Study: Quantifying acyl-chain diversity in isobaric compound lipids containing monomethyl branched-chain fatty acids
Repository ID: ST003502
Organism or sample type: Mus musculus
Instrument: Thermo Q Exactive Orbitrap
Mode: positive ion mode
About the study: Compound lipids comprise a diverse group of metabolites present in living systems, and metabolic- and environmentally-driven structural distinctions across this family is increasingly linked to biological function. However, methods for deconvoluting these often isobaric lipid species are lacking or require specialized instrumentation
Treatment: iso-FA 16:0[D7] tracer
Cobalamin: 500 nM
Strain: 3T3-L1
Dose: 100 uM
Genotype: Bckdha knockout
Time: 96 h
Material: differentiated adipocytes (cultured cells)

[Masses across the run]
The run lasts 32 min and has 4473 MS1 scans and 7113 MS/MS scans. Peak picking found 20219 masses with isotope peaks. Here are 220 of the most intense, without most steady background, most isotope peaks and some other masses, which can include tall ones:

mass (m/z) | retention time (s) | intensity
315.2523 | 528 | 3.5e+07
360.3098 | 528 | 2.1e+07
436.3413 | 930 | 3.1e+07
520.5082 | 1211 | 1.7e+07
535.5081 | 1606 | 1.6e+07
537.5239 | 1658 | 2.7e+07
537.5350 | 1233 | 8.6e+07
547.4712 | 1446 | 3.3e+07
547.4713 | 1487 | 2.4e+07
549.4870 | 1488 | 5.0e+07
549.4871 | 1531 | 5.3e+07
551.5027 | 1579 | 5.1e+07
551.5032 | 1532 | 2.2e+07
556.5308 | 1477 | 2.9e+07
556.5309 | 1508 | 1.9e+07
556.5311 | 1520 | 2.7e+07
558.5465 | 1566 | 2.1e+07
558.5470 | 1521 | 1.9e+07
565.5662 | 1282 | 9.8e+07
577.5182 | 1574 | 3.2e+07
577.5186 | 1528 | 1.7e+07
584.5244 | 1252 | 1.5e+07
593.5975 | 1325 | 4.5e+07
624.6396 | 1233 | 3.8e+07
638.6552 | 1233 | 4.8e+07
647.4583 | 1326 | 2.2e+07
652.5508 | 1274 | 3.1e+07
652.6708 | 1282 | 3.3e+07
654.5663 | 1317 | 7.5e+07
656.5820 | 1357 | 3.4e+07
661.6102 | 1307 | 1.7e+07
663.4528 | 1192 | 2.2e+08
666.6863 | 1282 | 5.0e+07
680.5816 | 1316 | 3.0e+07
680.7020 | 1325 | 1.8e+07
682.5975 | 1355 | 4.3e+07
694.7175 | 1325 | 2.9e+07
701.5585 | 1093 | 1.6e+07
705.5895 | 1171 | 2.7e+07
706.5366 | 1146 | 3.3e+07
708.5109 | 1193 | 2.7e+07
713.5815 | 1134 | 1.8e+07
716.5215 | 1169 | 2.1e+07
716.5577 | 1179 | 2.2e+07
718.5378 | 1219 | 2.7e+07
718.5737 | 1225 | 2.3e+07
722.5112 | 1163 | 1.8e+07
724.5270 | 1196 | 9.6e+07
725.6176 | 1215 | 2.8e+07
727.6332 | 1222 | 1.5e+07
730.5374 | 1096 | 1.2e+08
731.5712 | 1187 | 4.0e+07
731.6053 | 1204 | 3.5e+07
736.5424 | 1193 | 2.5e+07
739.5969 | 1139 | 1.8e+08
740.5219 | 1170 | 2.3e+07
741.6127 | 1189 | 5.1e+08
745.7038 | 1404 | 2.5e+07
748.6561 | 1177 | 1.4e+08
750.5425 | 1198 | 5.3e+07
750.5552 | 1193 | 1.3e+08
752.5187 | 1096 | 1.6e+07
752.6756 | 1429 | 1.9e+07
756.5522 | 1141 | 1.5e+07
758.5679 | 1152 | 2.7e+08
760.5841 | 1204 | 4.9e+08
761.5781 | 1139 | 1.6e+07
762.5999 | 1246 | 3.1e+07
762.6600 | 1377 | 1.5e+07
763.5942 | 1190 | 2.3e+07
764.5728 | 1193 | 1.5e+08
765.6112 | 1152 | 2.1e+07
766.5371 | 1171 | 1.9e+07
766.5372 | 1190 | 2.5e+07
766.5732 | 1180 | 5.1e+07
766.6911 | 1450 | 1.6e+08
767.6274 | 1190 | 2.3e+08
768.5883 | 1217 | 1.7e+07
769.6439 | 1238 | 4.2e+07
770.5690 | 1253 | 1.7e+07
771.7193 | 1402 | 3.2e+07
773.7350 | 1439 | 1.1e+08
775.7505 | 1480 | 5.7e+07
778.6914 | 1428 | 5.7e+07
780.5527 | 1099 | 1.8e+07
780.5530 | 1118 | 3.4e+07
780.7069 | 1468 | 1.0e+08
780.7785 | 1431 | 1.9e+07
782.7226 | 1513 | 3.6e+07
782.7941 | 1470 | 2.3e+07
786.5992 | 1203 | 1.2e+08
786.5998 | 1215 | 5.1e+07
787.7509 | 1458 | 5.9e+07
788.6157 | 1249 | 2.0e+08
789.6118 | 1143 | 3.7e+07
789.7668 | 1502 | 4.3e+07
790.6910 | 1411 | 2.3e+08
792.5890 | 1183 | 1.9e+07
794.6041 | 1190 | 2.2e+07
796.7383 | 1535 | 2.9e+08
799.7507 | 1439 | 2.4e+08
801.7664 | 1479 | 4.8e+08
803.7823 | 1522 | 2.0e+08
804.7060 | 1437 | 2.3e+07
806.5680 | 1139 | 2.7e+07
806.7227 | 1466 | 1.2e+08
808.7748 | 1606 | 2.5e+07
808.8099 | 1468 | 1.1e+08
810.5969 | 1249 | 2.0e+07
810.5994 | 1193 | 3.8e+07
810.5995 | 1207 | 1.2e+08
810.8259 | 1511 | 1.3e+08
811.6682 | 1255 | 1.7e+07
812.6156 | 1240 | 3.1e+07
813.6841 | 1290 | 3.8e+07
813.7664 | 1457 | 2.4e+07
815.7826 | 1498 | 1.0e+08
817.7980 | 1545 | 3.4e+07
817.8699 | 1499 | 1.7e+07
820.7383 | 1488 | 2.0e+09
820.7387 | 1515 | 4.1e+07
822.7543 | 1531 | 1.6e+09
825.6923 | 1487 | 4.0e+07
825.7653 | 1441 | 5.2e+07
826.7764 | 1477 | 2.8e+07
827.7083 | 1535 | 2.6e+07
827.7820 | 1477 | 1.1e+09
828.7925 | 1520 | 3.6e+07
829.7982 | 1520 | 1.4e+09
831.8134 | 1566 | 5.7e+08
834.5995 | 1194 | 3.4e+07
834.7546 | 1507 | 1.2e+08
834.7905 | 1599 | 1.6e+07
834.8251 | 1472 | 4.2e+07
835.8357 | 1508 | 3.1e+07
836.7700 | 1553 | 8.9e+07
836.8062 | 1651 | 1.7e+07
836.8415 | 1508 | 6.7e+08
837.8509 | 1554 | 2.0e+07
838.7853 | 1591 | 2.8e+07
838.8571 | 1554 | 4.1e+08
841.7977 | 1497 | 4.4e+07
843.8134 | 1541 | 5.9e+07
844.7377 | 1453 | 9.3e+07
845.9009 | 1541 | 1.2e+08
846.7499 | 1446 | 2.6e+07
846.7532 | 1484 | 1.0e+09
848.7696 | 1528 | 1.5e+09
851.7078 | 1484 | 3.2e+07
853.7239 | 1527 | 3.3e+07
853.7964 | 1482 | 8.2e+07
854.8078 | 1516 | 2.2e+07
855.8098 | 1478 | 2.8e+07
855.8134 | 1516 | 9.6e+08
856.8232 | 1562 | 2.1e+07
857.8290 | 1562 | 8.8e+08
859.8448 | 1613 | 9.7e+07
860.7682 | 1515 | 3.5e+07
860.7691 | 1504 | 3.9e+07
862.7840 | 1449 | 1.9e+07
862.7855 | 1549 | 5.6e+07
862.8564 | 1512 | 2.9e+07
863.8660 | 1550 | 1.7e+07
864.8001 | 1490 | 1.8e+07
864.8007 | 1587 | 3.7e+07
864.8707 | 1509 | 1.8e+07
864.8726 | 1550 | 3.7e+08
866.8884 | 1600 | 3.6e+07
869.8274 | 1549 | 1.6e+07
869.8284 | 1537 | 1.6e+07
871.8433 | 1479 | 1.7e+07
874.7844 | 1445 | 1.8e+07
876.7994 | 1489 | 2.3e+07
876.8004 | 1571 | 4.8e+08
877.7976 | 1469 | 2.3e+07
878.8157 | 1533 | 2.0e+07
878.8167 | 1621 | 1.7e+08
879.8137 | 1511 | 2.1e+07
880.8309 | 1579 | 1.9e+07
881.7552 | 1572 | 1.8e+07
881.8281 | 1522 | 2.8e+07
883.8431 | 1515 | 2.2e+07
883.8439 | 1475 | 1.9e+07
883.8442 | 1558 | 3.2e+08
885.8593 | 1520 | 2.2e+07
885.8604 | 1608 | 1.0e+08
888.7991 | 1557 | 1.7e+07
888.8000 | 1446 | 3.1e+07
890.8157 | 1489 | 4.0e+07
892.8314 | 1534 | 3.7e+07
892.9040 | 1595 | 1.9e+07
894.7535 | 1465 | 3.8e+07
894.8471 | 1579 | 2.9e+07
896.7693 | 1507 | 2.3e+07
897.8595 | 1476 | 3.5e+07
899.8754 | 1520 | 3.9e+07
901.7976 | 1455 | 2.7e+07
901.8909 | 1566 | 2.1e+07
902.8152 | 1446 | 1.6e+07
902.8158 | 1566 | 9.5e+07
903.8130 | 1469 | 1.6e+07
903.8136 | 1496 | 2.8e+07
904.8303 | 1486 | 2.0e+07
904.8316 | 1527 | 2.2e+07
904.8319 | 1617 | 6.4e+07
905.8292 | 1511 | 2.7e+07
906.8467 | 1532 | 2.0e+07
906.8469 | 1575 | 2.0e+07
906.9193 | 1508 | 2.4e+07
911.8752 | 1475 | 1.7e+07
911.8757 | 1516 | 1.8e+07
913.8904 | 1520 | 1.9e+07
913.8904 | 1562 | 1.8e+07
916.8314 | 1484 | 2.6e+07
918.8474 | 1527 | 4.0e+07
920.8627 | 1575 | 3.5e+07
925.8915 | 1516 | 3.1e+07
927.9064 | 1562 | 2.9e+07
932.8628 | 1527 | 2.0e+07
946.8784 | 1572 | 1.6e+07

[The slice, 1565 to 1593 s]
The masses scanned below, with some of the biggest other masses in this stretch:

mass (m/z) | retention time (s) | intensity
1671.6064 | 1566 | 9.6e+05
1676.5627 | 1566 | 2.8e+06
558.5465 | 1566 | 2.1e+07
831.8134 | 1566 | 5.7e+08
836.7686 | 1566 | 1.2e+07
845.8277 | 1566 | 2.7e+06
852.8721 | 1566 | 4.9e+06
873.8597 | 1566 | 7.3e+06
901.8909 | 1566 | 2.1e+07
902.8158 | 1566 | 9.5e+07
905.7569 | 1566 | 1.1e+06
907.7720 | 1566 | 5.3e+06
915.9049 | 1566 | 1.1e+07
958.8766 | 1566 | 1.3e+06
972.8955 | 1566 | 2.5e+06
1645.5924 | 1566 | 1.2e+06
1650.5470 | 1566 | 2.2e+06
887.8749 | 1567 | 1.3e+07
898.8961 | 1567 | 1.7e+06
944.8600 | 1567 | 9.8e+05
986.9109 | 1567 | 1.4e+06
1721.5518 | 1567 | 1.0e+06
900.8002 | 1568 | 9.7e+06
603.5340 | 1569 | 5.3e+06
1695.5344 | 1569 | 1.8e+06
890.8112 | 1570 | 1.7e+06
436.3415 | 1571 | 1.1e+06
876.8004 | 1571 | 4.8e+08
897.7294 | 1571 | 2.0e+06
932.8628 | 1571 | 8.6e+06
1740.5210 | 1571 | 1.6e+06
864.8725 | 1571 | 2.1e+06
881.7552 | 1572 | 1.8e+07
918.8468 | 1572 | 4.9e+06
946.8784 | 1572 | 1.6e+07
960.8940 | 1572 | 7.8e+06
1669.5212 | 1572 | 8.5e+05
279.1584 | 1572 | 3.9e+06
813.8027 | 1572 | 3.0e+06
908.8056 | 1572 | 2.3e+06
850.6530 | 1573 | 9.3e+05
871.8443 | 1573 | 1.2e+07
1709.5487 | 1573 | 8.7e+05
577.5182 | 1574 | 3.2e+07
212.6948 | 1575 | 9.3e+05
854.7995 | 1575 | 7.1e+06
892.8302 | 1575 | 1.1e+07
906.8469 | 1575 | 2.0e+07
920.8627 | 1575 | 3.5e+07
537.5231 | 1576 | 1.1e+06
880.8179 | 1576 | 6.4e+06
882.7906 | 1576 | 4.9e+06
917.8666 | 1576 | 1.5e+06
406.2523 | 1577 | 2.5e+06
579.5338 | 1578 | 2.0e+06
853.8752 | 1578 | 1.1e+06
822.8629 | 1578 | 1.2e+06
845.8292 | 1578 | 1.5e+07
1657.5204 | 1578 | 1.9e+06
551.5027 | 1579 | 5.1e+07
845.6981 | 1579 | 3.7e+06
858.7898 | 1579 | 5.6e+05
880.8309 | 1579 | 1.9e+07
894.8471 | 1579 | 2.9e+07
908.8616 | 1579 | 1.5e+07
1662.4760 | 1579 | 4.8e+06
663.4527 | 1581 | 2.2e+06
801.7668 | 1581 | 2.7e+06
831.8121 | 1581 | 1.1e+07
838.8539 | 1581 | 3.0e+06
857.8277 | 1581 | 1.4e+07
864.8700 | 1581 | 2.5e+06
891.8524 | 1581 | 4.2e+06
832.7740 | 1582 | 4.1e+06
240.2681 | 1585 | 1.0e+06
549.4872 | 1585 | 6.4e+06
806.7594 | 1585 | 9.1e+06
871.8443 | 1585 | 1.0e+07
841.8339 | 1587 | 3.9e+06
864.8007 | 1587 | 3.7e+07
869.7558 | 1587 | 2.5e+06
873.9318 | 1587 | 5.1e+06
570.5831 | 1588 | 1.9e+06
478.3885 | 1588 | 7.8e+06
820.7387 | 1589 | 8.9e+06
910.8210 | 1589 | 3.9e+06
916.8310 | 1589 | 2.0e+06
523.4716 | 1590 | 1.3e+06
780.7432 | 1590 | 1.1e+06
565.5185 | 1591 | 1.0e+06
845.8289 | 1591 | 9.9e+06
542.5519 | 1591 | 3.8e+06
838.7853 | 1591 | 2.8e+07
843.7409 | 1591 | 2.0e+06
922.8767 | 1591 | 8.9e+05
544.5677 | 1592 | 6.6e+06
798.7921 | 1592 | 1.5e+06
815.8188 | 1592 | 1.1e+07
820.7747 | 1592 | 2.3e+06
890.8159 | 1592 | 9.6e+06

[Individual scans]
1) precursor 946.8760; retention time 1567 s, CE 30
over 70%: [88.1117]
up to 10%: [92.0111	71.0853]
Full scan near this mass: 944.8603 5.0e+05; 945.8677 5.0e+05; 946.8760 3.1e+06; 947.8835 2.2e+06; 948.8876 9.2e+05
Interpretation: Tentative composition C60H116NO6+. A better scan would help confirm this.

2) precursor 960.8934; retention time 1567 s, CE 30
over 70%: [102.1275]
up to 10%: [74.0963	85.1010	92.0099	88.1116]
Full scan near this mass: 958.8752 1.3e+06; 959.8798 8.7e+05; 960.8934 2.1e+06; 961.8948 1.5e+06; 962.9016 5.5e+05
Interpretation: Tentative composition C61H118NO6+.

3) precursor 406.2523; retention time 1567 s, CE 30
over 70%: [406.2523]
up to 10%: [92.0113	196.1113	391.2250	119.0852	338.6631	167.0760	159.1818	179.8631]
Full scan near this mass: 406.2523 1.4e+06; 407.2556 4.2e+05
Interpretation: Tentative composition C30H32N+. A better scan would help confirm this.

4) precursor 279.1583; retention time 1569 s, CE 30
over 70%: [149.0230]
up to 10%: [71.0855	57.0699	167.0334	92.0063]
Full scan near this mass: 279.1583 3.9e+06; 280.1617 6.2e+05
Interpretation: [M+H]+ of C16H22O4; best candidate, uncertain: MEHP, CCCCC(CC)COC(=O)c1ccccc1C(=O)O. Likely class: Benzene and substituted derivatives.
Peak formulas, by exact mass:
57.0699 = C4H9+
71.0855 = C5H11+
149.0230 = C8H5O3+
Structure candidates for C16H22O4 [M+H]+, most likely first:
66% MEHP, CCCCC(CC)COC(=O)c1ccccc1C(=O)O
4% Octyl hydrogen phthalate, CCCCCCCCOC(=O)c1ccccc1C(=O)O
30% not listed

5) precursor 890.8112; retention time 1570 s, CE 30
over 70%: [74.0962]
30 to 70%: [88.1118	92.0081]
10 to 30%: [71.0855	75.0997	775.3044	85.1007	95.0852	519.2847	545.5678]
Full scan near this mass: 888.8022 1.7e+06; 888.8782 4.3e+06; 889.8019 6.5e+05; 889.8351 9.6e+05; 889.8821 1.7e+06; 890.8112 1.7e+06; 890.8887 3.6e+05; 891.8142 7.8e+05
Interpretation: By mass alone: 95.0852 C7H11+, 88.1118 C5H14N+, 85.1007 C6H13+, 74.0962 C4H12N+, 71.0855 C5H11+.

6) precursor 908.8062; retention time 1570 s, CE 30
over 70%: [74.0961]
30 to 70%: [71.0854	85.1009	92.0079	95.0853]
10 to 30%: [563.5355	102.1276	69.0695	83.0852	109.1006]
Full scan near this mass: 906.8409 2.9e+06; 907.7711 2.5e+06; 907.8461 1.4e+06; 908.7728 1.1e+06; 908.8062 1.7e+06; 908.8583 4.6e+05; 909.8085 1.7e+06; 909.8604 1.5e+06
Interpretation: Ion formula C59H106NO5+; adduct and structure open. Likely class: Glycerolipids. A better scan would help confirm this.
Peak formulas, by exact mass:
69.0695 = C5H9+
71.0854 = C5H11+
83.0852 = C6H11+
85.1009 = C6H13+
95.0853 = C7H11+
109.1006 = C8H13+

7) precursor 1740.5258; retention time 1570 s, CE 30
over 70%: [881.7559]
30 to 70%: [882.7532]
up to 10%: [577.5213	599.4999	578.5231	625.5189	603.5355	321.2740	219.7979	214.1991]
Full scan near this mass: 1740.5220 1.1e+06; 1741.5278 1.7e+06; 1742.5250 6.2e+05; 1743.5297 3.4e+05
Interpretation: Tentative composition C110H204NaO12+. Another ion of the same compound would help confirm this. Some main peaks are unassigned, so the spectrum may be mixed.

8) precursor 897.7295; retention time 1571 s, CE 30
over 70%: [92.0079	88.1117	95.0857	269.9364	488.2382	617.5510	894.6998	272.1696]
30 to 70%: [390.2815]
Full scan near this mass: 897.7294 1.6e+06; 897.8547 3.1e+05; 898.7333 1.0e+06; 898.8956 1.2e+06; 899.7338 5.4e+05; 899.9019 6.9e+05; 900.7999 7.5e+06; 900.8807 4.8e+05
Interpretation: Tentative composition C55H102KO6+. Another ion of the same compound would help confirm this. Some main peaks are unassigned, so the spectrum may be mixed.

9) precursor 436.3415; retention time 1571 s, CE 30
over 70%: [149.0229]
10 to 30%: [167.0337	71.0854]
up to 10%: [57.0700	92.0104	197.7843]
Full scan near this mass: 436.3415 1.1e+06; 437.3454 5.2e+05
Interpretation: Likely formula C26H42O4 ([M+NH4]+, ion C26H46NO4+). Likely class: Benzene and substituted derivatives.
Peak formulas, by exact mass:
57.0700 = C4H9+
71.0854 = C5H11+
149.0229 = C8H5O3+
167.0337 = C8H7O4+
Structure candidates for C26H42O4 [M+NH4]+, most likely first:
11% Dinonyl phthalate, CCCCCCCCCOC(=O)c1ccccc1C(=O)OCCCCCCCCC
5% Octyl decyl phthalate, CCCCCCCCCCOC(=O)c1ccccc1C(=O)OCCCCCCCC
4% 1-O-heptyl 2-O-undecyl benzene-1,2-dicarboxylate, CCCCCCCCCCCOC(=O)c1ccccc1C(=O)OCCCCCCC
3% bis(2-ethylheptyl) benzene-1,2-dicarboxylate, CCCCCC(CC)COC(=O)c1ccccc1C(=O)OCC(CC)CCCCC
77% not listed

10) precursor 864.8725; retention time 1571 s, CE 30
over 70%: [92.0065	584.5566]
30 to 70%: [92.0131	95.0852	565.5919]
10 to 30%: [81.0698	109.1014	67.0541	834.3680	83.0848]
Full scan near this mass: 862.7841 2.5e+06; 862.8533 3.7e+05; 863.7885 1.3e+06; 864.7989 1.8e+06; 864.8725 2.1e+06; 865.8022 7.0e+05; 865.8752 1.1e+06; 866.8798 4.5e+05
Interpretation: By mass alone: 109.1014 C8H13+, 95.0852 C7H11+, 83.0848 C6H11+, 81.0698 C6H9+, 67.0541 C5H7+.

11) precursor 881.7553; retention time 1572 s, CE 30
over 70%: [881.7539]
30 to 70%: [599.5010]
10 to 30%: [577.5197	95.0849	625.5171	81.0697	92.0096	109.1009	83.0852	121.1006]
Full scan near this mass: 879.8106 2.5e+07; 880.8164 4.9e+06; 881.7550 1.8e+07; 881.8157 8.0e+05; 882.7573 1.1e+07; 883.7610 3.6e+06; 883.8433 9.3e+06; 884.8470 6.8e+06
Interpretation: Comes out with scan 8, and together they fit one molecule, C55H102O6, as [M+K]+ there and [M+Na]+ here. The ion is then C55H102NaO6+.
Peak formulas, by exact mass:
81.0697 = C6H9+
83.0852 = C6H11+
95.0849 = C7H11+
109.1009 = C8H13+
121.1006 = C9H13+
625.5171 = C39H70NaO4+
881.7539 = C55H102NaO6+ (precursor)

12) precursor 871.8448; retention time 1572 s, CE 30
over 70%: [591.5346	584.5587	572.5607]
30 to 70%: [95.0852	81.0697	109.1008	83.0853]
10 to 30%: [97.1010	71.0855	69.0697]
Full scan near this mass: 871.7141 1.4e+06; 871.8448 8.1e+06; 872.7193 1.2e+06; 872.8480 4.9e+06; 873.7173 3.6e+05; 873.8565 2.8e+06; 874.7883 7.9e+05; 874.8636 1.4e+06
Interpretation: By mass alone: 109.1008 C8H13+, 97.1010 C7H13+, 95.0852 C7H11+, 83.0853 C6H11+, 81.0697 C6H9+, 71.0855 C5H11+, 69.0697 C5H9+.

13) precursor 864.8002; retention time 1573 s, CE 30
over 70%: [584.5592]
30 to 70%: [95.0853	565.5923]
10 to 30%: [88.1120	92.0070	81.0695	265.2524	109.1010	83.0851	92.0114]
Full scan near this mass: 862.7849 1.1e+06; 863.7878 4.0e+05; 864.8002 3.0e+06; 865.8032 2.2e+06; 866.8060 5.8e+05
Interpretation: Tentative composition C54H106NO6+.
Peak formulas, by exact mass:
81.0695 = C6H9+
83.0851 = C6H11+
95.0853 = C7H11+
109.1010 = C8H13+
265.2524 = C18H33O+
565.5923 = C38H77O2+
584.5592 = C36H74NO4+

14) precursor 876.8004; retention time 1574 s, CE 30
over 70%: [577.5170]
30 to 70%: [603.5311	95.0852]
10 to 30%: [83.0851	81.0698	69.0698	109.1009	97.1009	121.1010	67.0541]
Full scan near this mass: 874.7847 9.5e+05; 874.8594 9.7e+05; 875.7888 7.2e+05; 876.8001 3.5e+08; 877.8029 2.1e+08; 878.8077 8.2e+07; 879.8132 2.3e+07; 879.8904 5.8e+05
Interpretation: Comes out with scan 11, and the two masses fit one molecule, C55H102O6, as [M+Na]+ there and [M+NH4]+ here. triacylglycerol; TG 52:2; C55H102O6; [M+NH4]+. Only the total of carbons and double bonds is known.
Peak formulas, by exact mass:
67.0541 = C5H7+
69.0698 = C5H9+
81.0698 = C6H9+
83.0851 = C6H11+
95.0852 = C7H11+
97.1009 = C7H13+
109.1009 = C8H13+
121.1010 = C9H13+
577.5170 = C37H69O4+
603.5311 = C39H71O4+

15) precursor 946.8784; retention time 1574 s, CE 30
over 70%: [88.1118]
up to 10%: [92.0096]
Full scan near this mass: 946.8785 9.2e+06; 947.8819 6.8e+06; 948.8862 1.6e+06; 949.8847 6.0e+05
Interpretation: Tentative composition C60H116NO6+.

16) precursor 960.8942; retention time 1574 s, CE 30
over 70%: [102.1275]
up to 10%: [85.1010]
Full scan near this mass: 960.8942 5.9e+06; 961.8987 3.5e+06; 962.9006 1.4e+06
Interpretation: Tentative composition C61H118NO6+.

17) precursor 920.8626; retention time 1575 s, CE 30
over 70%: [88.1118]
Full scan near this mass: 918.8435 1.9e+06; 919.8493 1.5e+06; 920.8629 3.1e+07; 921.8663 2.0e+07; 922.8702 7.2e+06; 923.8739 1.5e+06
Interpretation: Ion formula C58H114NO6+; adduct and structure open. A better scan would help confirm this.

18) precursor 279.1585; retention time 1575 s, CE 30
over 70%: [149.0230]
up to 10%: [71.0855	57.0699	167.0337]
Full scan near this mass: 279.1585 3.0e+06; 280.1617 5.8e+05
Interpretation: [M+H]+ of C16H22O4; best candidate, uncertain: MEHP, CCCCC(CC)COC(=O)c1ccccc1C(=O)O. Likely class: Benzene and substituted derivatives.
Peak formulas, by exact mass:
57.0699 = C4H9+
71.0855 = C5H11+
149.0230 = C8H5O3+
Structure candidates for C16H22O4 [M+H]+, most likely first:
66% MEHP, CCCCC(CC)COC(=O)c1ccccc1C(=O)O
4% Octyl hydrogen phthalate, CCCCCCCCOC(=O)c1ccccc1C(=O)O
30% not listed

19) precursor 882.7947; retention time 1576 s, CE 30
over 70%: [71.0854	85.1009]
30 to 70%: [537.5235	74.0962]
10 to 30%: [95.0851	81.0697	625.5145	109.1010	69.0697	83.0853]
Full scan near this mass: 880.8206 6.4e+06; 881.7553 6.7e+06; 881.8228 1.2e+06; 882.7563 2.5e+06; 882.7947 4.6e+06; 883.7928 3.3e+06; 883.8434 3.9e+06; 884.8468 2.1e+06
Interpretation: By mass alone: 109.1010 C8H13+, 95.0851 C7H11+, 85.1009 C6H13+, 83.0853 C6H11+, 81.0697 C6H9+, 74.0962 C4H12N+, 71.0854 C5H11+, 69.0697 C5H9+.

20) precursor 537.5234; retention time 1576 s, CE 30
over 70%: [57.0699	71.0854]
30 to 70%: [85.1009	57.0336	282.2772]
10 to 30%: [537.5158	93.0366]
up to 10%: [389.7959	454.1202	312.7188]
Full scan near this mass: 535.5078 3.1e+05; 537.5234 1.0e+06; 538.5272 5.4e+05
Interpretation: Tentative composition C35H69O3+.
Peak formulas, by exact mass:
57.0336 = C3H5O+
57.0699 = C4H9+
71.0854 = C5H11+
85.1009 = C6H13+

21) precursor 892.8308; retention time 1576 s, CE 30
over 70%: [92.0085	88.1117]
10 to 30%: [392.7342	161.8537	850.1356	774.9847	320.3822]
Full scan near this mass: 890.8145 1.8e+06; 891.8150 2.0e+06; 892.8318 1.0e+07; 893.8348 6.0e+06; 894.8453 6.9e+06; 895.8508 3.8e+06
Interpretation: Tentative composition C56H110NO6+. Some main peaks are unassigned, so the spectrum may be mixed.

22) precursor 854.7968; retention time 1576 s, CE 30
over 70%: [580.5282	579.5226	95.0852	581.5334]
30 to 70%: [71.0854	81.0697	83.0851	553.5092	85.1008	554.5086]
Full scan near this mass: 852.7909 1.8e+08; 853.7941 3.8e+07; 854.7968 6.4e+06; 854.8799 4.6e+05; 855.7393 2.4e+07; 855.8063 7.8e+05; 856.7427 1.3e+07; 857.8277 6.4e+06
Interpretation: By mass alone: 95.0852 C7H11+, 85.1008 C6H13+, 83.0851 C6H11+, 81.0697 C6H9+, 71.0854 C5H11+.

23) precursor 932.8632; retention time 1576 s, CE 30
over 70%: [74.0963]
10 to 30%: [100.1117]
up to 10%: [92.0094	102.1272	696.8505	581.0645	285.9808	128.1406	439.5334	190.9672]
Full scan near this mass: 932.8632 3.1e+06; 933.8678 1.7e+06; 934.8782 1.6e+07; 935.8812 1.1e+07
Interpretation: Tentative composition C59H114NO6+. Likely class: Glycerolipids.

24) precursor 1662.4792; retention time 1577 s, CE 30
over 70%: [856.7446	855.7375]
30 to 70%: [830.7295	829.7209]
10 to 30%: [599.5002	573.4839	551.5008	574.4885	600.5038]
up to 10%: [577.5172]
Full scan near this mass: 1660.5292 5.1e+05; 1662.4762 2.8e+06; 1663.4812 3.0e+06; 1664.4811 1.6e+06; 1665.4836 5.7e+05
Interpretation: Ion formula C106H197O12+; adduct and structure open. Another ion of the same compound would help confirm this. Some main peaks are unassigned, so the spectrum may be mixed.

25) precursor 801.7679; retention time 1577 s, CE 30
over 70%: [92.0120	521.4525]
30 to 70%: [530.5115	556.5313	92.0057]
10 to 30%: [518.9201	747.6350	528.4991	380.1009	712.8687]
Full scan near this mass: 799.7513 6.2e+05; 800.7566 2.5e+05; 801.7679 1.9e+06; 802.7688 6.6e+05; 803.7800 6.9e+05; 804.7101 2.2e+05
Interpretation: No annotation.

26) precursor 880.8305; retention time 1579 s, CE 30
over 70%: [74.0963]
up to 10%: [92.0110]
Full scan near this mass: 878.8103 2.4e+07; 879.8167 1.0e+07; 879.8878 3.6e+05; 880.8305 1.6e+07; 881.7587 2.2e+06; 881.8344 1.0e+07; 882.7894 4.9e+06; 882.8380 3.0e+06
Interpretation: Ion formula C55H110NO6+; adduct and structure open. A better scan would help confirm this.

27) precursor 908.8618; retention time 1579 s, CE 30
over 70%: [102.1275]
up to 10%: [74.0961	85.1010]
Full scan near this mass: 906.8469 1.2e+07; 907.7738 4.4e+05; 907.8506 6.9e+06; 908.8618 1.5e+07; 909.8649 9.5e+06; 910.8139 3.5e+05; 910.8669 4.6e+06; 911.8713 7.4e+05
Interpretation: Tentative composition C57H114NO6+.

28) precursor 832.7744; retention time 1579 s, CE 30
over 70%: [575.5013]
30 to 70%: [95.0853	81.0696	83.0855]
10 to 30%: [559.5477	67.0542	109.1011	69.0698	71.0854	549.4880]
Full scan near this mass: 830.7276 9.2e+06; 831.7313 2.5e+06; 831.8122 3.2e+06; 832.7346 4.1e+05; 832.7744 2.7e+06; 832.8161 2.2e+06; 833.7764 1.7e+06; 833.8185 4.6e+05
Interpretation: Tentative composition C53H102NO5+.
Peak formulas, by exact mass:
67.0542 = C5H7+
69.0698 = C5H9+
71.0854 = C5H11+
81.0696 = C6H9+
83.0855 = C6H11+
95.0853 = C7H11+
109.1011 = C8H13+
549.4880 = C35H65O4+
575.5013 = C37H67O4+

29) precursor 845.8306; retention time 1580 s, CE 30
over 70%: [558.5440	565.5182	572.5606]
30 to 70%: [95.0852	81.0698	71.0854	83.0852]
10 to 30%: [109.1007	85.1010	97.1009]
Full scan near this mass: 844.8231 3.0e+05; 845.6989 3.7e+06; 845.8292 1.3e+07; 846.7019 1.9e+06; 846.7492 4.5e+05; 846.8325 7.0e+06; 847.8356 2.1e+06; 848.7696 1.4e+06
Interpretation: By mass alone: 109.1007 C8H13+, 97.1009 C7H13+, 95.0852 C7H11+, 85.1010 C6H13+, 83.0852 C6H11+, 81.0698 C6H9+, 71.0854 C5H11+.

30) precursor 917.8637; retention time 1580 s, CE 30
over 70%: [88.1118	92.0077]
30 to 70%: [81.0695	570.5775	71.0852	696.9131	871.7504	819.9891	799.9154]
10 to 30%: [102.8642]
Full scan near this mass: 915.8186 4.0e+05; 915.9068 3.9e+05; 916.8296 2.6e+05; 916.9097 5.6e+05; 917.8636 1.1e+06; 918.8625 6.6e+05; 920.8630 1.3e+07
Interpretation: By mass alone: 88.1118 C5H14N+, 81.0695 C6H9+, 71.0852 C5H11+.

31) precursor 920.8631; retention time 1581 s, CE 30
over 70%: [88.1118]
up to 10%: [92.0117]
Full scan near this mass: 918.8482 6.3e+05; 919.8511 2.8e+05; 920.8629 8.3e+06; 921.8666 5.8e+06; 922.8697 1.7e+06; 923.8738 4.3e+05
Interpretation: Tentative composition C58H114NO6+.

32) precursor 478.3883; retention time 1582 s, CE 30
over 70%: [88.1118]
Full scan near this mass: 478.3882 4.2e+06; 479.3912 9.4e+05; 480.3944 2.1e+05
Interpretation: Ion formula C29H52NO4+; adduct and structure open. Likely class: Steroids and steroid derivatives. A better scan would help confirm this.
Peak formulas, by exact mass:
88.1118 = C5H14N+

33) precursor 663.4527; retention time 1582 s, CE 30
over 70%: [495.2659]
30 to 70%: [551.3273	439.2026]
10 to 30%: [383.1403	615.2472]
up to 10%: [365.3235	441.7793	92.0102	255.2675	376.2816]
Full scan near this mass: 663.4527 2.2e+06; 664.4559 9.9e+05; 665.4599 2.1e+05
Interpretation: [M+H]+ of C42H63O4P; a weak lead is Tris(2,4-di-tert-butylphenyl)phosphate, CC(C)(C)c1ccc(OP(=O)(Oc2ccc(C(C)(C)C)cc2C(C)(C)C)Oc2ccc(C(C)(C)C)cc2C(C)(C)C)c(C(C)(C)C)c1 or something close to it. Likely class: Organic phosphoric acids and derivatives.
Peak formulas, by exact mass:
255.2675 = C17H35O+
383.1403 = C22H24O4P+
439.2026 = C26H32O4P+
495.2659 = C30H40O4P+
551.3273 = C34H48O4P+
Structure candidates for C42H63O4P [M+H]+, most likely first:
30% Tris(2,4-di-tert-butylphenyl)phosphate, CC(C)(C)c1ccc(OP(=O)(Oc2ccc(C(C)(C)C)cc2C(C)(C)C)Oc2ccc(C(C)(C)C)cc2C(C)(C)C)c(C(C)(C)C)c1
70% not listed

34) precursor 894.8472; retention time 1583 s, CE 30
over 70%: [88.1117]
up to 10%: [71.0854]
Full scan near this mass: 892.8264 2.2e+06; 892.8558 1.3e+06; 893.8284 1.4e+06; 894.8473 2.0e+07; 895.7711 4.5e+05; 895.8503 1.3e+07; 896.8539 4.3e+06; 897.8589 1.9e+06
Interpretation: Tentative composition C56H112NO6+. Likely class: Glycerolipids.

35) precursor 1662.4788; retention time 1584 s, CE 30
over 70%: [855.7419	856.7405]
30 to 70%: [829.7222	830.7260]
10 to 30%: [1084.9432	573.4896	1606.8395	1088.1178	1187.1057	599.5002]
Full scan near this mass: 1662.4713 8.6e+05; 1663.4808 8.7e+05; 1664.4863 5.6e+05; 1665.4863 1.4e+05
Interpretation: Tentative composition C106H197O12+. Another ion of the same compound would help confirm this. Some main peaks are unassigned, so the spectrum may be mixed.

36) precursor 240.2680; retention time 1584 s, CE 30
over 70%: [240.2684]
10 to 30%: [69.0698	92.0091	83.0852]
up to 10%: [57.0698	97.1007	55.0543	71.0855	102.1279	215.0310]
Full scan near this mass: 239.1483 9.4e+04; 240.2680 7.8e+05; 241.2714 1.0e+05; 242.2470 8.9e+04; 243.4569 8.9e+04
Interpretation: Likely formula C16H33N ([M+H]+, ion C16H34N+).
Peak formulas, by exact mass:
55.0543 = C4H7+
57.0698 = C4H9+
69.0698 = C5H9+
71.0855 = C5H11+
83.0852 = C6H11+
97.1007 = C7H13+
102.1279 = C6H16N+
240.2684 = C16H34N+ (precursor)
Structure candidates for C16H33N [M+H]+, most likely first:
19% 2-decyl-6-methylpiperidine, CCCCCCCCCCC1CCCC(C)N1
9% hexadec-7-en-1-amine, CCCCCCCCC=CCCCCCCN
72% not listed

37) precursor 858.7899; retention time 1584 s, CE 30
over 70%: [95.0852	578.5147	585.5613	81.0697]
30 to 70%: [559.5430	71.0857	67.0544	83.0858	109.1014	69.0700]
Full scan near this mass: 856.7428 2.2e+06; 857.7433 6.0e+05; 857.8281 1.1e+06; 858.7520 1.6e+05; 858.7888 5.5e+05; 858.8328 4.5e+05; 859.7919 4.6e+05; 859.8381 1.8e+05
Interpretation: Tentative composition C55H104NO5+. The spectrum may be mixed.
Peak formulas, by exact mass:
67.0544 = C5H7+
69.0700 = C5H9+
71.0857 = C5H11+
81.0697 = C6H9+
83.0858 = C6H11+
95.0852 = C7H11+
109.1014 = C8H13+
559.5430 = C38H71O2+
578.5147 = C36H68NO4+

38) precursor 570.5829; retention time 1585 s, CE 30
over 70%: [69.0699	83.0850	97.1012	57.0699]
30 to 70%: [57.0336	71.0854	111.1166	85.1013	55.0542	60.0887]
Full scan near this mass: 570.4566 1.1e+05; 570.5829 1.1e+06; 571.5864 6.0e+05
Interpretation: Formula candidates: C36H76NO3+, score 0.38. By mass alone: 111.1166 C8H15+, 97.1012 C7H13+, 85.1013 C6H13+, 83.0850 C6H11+, 71.0854 C5H11+, 69.0699 C5H9+, 57.0699 C4H9+, 57.0336 C3H5O+, 55.0542 C4H7+.

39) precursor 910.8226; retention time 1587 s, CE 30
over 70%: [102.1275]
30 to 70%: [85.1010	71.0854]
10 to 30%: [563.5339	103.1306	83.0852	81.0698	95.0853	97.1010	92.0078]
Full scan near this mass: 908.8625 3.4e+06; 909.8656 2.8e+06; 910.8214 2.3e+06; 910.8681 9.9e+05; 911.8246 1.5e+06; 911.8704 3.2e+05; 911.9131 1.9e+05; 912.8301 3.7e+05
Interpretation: Ion formula C59H108NO5+; adduct and structure open. Likely class: Glycerolipids.
Peak formulas, by exact mass:
71.0854 = C5H11+
81.0698 = C6H9+
83.0852 = C6H11+
85.1010 = C6H13+
95.0853 = C7H11+
97.1010 = C7H13+

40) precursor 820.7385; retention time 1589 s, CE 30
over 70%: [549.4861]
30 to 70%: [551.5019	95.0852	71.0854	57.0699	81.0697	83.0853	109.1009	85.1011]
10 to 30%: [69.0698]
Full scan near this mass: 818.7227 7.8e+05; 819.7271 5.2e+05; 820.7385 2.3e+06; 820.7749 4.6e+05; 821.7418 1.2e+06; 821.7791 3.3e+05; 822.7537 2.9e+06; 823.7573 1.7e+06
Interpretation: Tentative composition C51H98NO6+.
Peak formulas, by exact mass:
57.0699 = C4H9+
69.0698 = C5H9+
71.0854 = C5H11+
81.0697 = C6H9+
83.0853 = C6H11+
85.1011 = C6H13+
95.0852 = C7H11+
109.1009 = C8H13+
549.4861 = C35H65O4+
551.5019 = C35H67O4+

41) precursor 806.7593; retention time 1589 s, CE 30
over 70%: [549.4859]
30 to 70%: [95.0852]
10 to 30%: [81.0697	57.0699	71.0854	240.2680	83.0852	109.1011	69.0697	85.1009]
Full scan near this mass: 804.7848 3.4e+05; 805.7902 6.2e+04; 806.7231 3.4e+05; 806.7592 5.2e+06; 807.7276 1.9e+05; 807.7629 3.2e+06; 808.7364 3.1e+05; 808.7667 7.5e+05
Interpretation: Ion formula C51H100NO5+; adduct and structure open. Likely class: Glycerolipids.
Peak formulas, by exact mass:
57.0699 = C4H9+
69.0697 = C5H9+
71.0854 = C5H11+
81.0697 = C6H9+
83.0852 = C6H11+
85.1009 = C6H13+
95.0852 = C7H11+
109.1011 = C8H13+
240.2680 = C16H34N+
549.4859 = C35H65O4+

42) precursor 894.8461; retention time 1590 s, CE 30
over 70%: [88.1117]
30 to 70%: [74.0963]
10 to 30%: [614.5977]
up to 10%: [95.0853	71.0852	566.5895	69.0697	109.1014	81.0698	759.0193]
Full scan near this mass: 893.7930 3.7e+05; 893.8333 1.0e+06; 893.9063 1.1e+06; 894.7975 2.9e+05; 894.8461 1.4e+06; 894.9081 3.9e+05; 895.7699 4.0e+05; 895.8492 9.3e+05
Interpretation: Ion formula C56H112NO6+; adduct and structure open. Likely class: Glycerolipids.
Peak formulas, by exact mass:
69.0697 = C5H9+
71.0852 = C5H11+
81.0698 = C6H9+
95.0853 = C7H11+
109.1014 = C8H13+

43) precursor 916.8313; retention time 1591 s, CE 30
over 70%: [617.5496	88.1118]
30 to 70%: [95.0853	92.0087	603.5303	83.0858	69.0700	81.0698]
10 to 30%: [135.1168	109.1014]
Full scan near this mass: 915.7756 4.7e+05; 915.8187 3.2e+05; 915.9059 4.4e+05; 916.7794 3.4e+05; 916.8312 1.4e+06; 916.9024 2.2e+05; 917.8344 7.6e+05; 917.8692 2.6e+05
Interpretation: Ion formula C58H110NO6+; adduct and structure open.
Peak formulas, by exact mass:
69.0700 = C5H9+
81.0698 = C6H9+
83.0858 = C6H11+
95.0853 = C7H11+
109.1014 = C8H13+
135.1168 = C10H15+
617.5496 = C40H73O4+

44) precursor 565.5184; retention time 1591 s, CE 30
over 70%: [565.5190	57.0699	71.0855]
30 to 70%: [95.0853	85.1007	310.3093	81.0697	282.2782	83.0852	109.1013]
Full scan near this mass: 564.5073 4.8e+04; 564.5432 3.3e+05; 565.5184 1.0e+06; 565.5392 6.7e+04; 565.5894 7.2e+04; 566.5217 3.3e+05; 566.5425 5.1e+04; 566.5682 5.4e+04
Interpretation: Tentative composition C36H69O4+.
Peak formulas, by exact mass:
57.0699 = C4H9+
71.0855 = C5H11+
81.0697 = C6H9+
83.0852 = C6H11+
85.1007 = C6H13+
95.0853 = C7H11+
109.1013 = C8H13+
565.5190 = C36H69O4+ (precursor)

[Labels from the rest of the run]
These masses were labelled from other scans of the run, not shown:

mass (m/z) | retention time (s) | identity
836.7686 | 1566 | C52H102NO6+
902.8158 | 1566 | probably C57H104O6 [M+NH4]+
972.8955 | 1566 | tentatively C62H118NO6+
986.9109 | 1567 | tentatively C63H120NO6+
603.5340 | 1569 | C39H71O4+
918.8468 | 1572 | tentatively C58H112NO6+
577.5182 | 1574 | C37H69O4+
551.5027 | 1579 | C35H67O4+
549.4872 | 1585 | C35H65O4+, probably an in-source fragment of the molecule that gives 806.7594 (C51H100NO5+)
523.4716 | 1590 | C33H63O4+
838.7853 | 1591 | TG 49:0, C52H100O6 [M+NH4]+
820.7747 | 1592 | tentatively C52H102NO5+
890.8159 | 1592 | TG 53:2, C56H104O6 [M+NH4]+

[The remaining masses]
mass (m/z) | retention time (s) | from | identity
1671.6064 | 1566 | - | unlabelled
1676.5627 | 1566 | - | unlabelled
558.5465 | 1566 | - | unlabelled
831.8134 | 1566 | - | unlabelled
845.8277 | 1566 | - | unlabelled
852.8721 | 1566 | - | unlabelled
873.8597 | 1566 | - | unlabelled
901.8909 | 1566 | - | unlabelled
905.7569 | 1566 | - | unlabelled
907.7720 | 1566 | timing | probably [M+Na]+ of the molecule that gives 902.8158 (C57H104O6)
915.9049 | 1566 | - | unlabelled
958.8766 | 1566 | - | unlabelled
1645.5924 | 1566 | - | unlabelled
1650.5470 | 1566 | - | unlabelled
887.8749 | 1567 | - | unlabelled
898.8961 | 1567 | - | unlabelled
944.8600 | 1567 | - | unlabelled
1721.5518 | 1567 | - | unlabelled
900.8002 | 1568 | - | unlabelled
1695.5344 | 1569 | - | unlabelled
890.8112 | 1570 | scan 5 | unlabelled
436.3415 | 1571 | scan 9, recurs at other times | probably C26H42O4 [M+NH4]+ (perhaps background, or a peak's tail)
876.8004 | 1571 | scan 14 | TG 52:2, C55H102O6 [M+NH4]+
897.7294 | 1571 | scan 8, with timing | probably [M+K]+ of the molecule that gives 876.8004 (TG 52:2)
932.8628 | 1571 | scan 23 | tentatively C59H114NO6+
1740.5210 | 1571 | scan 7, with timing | probably [2M+Na]+ of the molecule that gives 876.8004 (TG 52:2)
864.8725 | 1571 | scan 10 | unlabelled
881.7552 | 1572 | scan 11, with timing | probably [M+Na]+ of the molecule that gives 876.8004 (TG 52:2)
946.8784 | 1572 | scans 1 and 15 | tentatively C60H116NO6+
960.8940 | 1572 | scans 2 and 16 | tentatively C61H118NO6+
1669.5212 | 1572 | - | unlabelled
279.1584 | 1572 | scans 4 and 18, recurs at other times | tentatively MEHP, C16H22O4 [M+H]+, usually a lab contaminant (perhaps background, or a peak's tail)
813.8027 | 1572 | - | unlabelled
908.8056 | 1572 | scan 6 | probably C59H106NO5+
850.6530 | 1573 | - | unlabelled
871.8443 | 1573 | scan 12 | unlabelled
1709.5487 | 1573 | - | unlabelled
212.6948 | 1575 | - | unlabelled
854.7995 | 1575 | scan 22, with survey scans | probably an isotope peak of 850.7853
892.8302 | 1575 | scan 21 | tentatively C56H110NO6+ (the spectrum may be mixed)
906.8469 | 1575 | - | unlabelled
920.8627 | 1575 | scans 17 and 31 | probably C58H114NO6+
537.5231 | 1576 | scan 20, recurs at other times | tentatively C35H69O3+ (perhaps background, or a peak's tail)
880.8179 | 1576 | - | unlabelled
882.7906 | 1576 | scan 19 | unlabelled
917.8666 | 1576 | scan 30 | unlabelled
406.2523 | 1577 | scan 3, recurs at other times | tentatively C30H32N+ (perhaps background, or a peak's tail)
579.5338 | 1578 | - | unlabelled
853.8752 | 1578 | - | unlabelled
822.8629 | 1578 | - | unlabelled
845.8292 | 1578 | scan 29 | unlabelled
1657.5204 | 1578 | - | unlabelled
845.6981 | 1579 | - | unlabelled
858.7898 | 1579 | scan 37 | tentatively C55H104NO5+ (the spectrum may be mixed)
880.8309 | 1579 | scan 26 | probably C55H110NO6+
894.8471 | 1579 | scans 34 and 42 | tentatively C56H112NO6+
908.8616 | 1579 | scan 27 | tentatively C57H114NO6+
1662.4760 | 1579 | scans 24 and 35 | probably C106H197O12+ (the spectrum may be mixed)
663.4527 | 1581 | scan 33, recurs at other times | tentatively Tris(2,4-di-tert-butylphenyl)phosphate or an isomer, C42H63O4P [M+H]+, usually a lab contaminant (perhaps background, or a peak's tail)
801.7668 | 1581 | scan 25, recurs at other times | unlabelled (perhaps background, or a peak's tail)
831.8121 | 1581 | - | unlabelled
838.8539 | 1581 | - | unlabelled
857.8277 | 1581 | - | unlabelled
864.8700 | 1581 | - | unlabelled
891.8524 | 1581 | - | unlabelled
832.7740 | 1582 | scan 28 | tentatively C53H102NO5+
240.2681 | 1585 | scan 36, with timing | C16H34N+, probably an in-source fragment of the molecule that gives 806.7594 (C51H100NO5+)
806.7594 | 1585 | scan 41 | C51H100NO5+
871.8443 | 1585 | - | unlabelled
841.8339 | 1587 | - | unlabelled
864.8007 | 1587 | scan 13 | tentatively C54H106NO6+
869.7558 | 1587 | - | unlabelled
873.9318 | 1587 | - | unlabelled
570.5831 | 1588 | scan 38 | unlabelled
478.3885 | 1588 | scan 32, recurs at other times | probably C29H52NO4+ (perhaps background, or a peak's tail)
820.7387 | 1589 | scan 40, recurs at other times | tentatively C51H98NO6+ (perhaps background, or a peak's tail)
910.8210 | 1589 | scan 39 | C59H108NO5+
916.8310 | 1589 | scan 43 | C58H110NO6+
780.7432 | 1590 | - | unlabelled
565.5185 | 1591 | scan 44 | tentatively C36H69O4+
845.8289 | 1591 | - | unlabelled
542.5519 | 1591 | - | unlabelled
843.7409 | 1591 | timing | probably [M+Na]+ of the molecule that gives 838.7853 (TG 49:0)
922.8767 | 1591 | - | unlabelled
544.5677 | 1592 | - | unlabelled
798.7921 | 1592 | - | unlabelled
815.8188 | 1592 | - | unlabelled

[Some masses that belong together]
- At 1566 s, 2 masses probably come from one molecule, C57H104O6: 902.8158 [M+NH4]+ and 907.7720 [M+Na]+.
- At 1571 s, 4 masses probably come from one molecule, TG 52:2 (C55H102O6): 876.8004 [M+NH4]+, 881.7552 [M+Na]+, 897.7294 [M+K]+ and 1740.5210 [2M+Na]+.
- At 1591 s, 2 masses probably come from one molecule, TG 49:0 (C52H100O6): 838.7853 [M+NH4]+ and 843.7409 [M+Na]+.